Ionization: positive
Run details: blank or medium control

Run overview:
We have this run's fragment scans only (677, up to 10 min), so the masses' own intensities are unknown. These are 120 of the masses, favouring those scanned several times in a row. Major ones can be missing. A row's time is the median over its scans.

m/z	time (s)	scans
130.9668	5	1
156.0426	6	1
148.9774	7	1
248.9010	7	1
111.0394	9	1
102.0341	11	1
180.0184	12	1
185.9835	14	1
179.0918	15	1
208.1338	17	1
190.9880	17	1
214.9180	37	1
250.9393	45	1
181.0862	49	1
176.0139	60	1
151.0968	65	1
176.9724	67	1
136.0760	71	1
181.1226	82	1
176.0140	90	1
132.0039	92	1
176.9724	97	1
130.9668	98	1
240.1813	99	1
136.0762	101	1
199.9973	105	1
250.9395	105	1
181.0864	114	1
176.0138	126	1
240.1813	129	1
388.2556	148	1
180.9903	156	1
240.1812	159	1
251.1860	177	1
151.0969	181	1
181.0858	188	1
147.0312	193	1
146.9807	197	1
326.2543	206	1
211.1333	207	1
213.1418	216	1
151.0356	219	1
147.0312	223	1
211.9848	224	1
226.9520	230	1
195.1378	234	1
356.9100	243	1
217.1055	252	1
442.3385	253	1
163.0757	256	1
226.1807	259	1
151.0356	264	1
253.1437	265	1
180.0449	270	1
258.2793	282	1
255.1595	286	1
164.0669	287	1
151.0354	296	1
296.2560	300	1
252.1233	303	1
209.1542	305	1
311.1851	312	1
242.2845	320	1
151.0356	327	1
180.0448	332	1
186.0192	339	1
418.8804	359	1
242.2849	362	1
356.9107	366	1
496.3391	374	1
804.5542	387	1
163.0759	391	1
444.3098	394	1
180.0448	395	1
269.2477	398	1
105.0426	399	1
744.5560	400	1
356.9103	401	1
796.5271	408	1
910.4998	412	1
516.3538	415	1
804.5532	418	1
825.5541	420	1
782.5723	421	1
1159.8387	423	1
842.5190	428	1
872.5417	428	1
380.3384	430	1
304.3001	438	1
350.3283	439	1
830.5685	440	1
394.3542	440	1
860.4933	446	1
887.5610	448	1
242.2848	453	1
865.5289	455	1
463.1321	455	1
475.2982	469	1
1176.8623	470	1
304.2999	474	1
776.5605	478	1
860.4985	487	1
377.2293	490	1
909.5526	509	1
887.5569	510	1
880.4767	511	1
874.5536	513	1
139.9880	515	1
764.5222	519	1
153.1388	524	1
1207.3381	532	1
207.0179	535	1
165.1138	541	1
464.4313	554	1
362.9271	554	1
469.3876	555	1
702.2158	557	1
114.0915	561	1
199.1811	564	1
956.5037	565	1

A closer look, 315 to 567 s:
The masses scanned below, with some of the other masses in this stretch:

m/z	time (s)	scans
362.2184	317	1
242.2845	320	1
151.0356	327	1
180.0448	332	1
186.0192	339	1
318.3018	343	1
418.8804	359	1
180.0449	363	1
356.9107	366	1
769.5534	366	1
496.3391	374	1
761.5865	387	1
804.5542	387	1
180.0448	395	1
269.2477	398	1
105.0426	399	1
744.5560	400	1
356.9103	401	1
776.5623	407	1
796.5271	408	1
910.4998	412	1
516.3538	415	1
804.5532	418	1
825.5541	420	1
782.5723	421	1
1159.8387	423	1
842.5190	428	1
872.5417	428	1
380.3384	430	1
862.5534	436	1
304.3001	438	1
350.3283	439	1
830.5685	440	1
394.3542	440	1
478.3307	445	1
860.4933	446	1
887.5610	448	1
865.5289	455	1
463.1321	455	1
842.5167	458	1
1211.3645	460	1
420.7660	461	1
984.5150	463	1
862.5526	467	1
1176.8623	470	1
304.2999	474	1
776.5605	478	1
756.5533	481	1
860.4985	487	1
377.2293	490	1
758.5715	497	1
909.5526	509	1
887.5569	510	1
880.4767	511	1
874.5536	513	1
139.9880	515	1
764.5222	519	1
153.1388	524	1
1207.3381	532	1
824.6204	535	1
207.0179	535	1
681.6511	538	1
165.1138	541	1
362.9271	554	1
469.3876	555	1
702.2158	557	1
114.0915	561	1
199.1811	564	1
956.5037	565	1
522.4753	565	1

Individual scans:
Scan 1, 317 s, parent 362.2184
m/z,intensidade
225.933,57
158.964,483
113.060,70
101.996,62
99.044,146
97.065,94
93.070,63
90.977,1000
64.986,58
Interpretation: Tentative composition C17H32NO7+. This spectrum alone may not be enough to confirm it. Much of the strong signal is not assigned to this ion.

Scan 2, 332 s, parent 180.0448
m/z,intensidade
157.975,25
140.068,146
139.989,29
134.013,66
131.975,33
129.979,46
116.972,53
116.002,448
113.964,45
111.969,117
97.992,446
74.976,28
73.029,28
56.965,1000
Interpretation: Probably not a sample metabolite as such: calcium adduct ion, CaC6H10N3O+. (p = 0.94)

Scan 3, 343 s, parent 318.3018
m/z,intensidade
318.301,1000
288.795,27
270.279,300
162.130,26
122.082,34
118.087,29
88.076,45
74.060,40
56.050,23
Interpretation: Ion formula C18H40NO3+; adduct and structure open. (p = 0.99).
Chance of each structure for C18H39NO3 [M+H]+: N,N-bis(2-hydroxyethyl)tetradecan-1-amine oxide, CCCCCCCCCCCCCC[N+]([O-])(CCO)CCO (27%); something else (73%)
Annotated peaks: 318.301: precursor; 270.279: C17H36NO+ (CH4O2 lost); 122.082: C4H12NO3+; 118.087: C5H12NO2+; 88.076: C4H10NO+; 74.060: C3H8NO+; 56.050: C3H6N+

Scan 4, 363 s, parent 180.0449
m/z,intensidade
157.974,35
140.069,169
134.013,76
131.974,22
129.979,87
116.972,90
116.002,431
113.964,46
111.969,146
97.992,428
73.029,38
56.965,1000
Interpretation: Probably not a sample metabolite as such: calcium adduct ion, CaC6H10N3O+. A better scan would help confirm this. (p = 0.92)

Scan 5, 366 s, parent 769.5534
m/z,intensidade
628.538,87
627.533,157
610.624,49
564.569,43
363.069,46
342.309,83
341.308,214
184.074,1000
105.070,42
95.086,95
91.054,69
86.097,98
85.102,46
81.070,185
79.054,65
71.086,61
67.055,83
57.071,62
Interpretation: No confident formula. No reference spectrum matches.

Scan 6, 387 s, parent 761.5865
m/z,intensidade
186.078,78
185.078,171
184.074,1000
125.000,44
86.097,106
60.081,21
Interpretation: Probably PC 34:1, C42H82NO8P, as [M+H]+. What was isolated is the M+1 isotope of that ion. (p = 0.79)

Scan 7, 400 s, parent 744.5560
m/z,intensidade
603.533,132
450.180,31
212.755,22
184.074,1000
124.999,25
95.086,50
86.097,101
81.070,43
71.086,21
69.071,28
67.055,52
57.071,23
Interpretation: Ion formula C41H79NO8P+; adduct and structure open. (p = 0.99). Likely class: Glycerophospholipids.
Annotated peaks: 603.533: C39H71O4+; 95.086: C7H11+; 86.097: C5H12N+; 81.070: C6H9+; 67.055: C5H7+

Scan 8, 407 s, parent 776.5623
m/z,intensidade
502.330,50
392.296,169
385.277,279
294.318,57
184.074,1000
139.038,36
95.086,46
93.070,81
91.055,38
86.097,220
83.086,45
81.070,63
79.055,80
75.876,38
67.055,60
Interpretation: Tentative composition C45H79NO7P+. (p = 0.85). Likely class: Glycerophospholipids.
Annotated peaks: 502.330: C26H49NO6P+; 294.318: C20H40N+; 95.086: C7H11+; 93.070: C7H9+; 86.097: C5H12N+; 83.086: C6H11+; 81.070: C6H9+; 79.055: C6H7+; 67.055: C5H7+

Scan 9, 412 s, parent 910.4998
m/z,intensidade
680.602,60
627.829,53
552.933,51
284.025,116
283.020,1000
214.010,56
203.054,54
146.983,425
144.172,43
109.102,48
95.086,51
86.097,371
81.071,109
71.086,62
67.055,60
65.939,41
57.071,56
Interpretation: No confident formula. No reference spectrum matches.

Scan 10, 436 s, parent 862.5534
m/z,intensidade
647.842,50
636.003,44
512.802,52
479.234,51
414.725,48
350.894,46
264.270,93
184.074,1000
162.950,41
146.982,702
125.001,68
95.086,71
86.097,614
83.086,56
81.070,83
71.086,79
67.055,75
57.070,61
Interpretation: No confident formula. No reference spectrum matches.

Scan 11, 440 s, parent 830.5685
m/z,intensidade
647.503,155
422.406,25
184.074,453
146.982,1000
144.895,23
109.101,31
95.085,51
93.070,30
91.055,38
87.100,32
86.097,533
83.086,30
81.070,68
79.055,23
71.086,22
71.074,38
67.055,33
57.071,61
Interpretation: Ion C46H82NNaO8P+, likely [M+Na]+ of C46H82NO8P; structure open. (p = 0.91). Likely class: Glycerophospholipids.
Annotated peaks: 146.982: C2H5NaO4P+; 95.085: C7H11+; 86.097: C5H12N+; 81.070: C6H9+; 57.071: C4H9+

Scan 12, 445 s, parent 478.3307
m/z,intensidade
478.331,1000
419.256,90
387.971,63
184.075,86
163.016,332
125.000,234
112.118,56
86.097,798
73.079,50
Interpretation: Ion formula C24H49NO6P+; adduct and structure open. (p = 1.00). Likely class: Glycerophospholipids.
Annotated peaks: 478.331: precursor; 419.256: C21H40O6P+ (C3H9N lost); 163.016: C5H8O4P+; 125.000: C2H6O4P+; 86.097: C5H12N+

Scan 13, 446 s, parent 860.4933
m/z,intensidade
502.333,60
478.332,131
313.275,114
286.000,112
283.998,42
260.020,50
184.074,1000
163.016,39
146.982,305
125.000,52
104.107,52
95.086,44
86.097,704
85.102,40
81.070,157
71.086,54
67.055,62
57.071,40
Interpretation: No confident formula. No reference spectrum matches.

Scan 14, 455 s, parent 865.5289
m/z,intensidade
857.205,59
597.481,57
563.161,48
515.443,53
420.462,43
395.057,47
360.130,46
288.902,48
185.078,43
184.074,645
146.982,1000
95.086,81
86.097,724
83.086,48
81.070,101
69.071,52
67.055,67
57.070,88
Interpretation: No confident formula. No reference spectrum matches.

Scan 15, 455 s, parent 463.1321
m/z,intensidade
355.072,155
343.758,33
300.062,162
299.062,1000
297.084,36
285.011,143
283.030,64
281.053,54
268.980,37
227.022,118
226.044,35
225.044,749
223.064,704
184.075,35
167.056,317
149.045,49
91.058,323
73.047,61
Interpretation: Reads as siloxane background ion. (p = 0.99)

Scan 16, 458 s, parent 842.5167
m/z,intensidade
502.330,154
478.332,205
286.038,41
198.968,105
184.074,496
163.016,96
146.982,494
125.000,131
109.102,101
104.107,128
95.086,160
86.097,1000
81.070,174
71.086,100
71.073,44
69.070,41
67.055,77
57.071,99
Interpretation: No confident formula. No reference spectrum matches.

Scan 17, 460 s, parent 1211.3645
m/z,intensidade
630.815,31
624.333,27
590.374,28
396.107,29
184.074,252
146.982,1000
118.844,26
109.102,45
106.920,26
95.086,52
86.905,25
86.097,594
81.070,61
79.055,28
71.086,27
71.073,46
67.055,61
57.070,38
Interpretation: No confident formula. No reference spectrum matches.

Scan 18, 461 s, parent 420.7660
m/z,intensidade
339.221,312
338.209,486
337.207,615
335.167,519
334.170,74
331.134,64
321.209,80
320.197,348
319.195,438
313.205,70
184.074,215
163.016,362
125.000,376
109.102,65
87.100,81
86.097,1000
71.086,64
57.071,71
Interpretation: No confident formula. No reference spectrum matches.

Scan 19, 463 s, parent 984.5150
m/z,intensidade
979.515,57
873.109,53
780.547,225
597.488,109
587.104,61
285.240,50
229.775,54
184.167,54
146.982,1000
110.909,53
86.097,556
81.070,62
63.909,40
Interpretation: No confident formula. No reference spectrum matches.

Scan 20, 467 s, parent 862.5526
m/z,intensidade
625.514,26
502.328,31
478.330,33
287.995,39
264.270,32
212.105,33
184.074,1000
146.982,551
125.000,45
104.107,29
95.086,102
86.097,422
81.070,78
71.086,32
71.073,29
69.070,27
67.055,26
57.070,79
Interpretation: Tentative composition C46H82NNaO10P+. This ion alone may not settle the call. (p = 0.57).
Annotated peaks: 146.982: C2H5NaO4P+; 95.086: C7H11+; 86.097: C5H12N+; 81.070: C6H9+; 57.070: C4H9+

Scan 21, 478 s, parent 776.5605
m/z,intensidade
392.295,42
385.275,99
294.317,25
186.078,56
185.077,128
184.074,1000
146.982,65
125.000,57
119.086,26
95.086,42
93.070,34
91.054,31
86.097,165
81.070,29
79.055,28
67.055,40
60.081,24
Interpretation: Tentative composition C45H79NO7P+.
Annotated peaks: 125.000: C2H6O4P+; 95.086: C7H11+; 86.097: C5H12N+; 67.055: C5H7+

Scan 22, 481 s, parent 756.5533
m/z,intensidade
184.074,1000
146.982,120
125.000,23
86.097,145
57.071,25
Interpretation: Ion C42H79NO8P+, likely [M+H]+ of C42H78NO8P; structure open. (p = 0.95). Likely class: Glycerophospholipids.
Annotated peaks: 86.097: C5H12N+

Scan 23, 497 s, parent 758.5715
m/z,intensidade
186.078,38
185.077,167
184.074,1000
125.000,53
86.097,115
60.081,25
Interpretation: Level 3: PC 34:2 | C42H80NO8P | [M+H]+. Sum composition; the individual chains are not resolved.
Annotated peaks: 184.074: C5H15NO4P+; 125.000: C2H6O4P+; 86.097: C5H12N+

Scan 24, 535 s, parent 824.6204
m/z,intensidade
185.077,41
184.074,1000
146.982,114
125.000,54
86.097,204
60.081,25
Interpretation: Ion C47H87NO8P+, likely [M+H]+ of C47H86NO8P; structure open. (p = 0.98). Likely class: Glycerophospholipids.
Annotated peaks: 125.000: C2H6O4P+; 86.097: C5H12N+

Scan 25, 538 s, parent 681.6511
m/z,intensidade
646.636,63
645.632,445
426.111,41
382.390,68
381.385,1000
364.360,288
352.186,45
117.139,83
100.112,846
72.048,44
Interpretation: Ion C42H85N2O4+, likely [M+H]+ of C42H84N2O4; structure open. (p = 0.99).
Chance of each structure for C42H84N2O4 [M+H]+: CCCCCCC(O)CCCCCCCCCCC(=O)NCCCCCCNC(=O)CCCCCCCCCCC(O)CCCCCC (52%); something else (48%)
Annotated peaks: 645.632: C42H81N2O2+ (2 H2O lost); 381.385: C24H49N2O+; 364.360: C24H46NO+; 117.139: C6H17N2+; 100.112: C6H14N+

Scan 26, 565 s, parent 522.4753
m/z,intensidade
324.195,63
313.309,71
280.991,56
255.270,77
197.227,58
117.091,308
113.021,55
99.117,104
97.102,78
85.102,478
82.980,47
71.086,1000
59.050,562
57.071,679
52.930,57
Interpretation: Ion C29H64NO6+, likely [M+NH4]+ of C29H60O6; structure open. (p = 0.94). Likely class: Organooxygen compounds.
Chance of each structure for C29H60O6 [M+NH4]+: CCCCCCCCCCCCCCOCC(C)OCC(C)OCC(C)OCC(C)OCC(C)O (in silico) (15%); something else (85%)
Annotated peaks: 255.270: C17H35O+; 197.227: C14H29+; 117.091: C6H13O2+; 99.117: C7H15+; 97.102: C7H13+; 85.102: C6H13+; 71.086: C5H11+; 59.050: C3H7O+; 57.071: C4H9+

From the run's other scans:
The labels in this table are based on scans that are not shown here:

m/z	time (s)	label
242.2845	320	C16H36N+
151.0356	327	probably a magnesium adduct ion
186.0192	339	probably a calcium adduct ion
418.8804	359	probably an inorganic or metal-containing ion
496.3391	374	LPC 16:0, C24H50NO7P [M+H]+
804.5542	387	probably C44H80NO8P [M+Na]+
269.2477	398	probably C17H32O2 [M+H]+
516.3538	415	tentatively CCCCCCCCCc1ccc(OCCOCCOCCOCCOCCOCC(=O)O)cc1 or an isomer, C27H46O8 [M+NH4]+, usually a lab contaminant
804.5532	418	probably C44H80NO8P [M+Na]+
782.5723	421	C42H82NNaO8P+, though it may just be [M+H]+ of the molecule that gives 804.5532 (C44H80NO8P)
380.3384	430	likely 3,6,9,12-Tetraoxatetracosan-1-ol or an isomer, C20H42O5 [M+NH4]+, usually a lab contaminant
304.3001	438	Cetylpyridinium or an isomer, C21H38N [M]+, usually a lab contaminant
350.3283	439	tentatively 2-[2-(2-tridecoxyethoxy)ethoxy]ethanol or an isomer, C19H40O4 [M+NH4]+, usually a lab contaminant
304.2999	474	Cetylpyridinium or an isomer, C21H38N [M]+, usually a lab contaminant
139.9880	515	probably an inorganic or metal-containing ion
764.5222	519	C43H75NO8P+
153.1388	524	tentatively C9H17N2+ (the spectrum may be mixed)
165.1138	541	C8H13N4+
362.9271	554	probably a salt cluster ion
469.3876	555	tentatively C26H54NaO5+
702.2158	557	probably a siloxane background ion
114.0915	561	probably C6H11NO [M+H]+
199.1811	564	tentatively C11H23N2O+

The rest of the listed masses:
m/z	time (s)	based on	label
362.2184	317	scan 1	tentatively C17H32NO7+ (the spectrum may be mixed)
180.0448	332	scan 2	probably a calcium adduct ion
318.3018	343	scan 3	C18H40NO3+
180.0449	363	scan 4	probably a calcium adduct ion
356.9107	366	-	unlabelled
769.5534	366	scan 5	unlabelled
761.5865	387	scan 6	perhaps an isotope peak of C42H83NO8P+
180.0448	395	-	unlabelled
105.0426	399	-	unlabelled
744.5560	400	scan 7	C41H79NO8P+
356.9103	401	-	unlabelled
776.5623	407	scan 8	tentatively C45H79NO7P+
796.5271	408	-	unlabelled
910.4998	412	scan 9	unlabelled
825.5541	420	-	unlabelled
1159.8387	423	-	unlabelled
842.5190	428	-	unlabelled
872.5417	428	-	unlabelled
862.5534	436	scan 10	unlabelled
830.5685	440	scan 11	probably C46H82NO8P [M+Na]+
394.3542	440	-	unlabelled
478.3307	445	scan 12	C24H49NO6P+
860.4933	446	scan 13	unlabelled
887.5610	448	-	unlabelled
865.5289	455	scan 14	unlabelled
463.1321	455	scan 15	probably a siloxane background ion
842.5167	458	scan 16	unlabelled
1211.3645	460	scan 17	unlabelled
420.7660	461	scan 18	unlabelled
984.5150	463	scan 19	unlabelled
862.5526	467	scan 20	tentatively C46H82NNaO10P+
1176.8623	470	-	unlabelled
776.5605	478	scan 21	tentatively C45H79NO7P+
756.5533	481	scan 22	probably C42H78NO8P [M+H]+
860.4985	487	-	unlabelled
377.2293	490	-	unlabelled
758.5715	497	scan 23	PC 34:2, C42H80NO8P [M+H]+
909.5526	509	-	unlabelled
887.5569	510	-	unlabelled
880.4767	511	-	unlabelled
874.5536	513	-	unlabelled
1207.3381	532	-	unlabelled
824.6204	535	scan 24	probably C47H86NO8P [M+H]+
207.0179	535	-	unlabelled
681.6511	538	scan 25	probably C42H84N2O4 [M+H]+
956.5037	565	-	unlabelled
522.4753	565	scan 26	probably C29H60O6 [M+NH4]+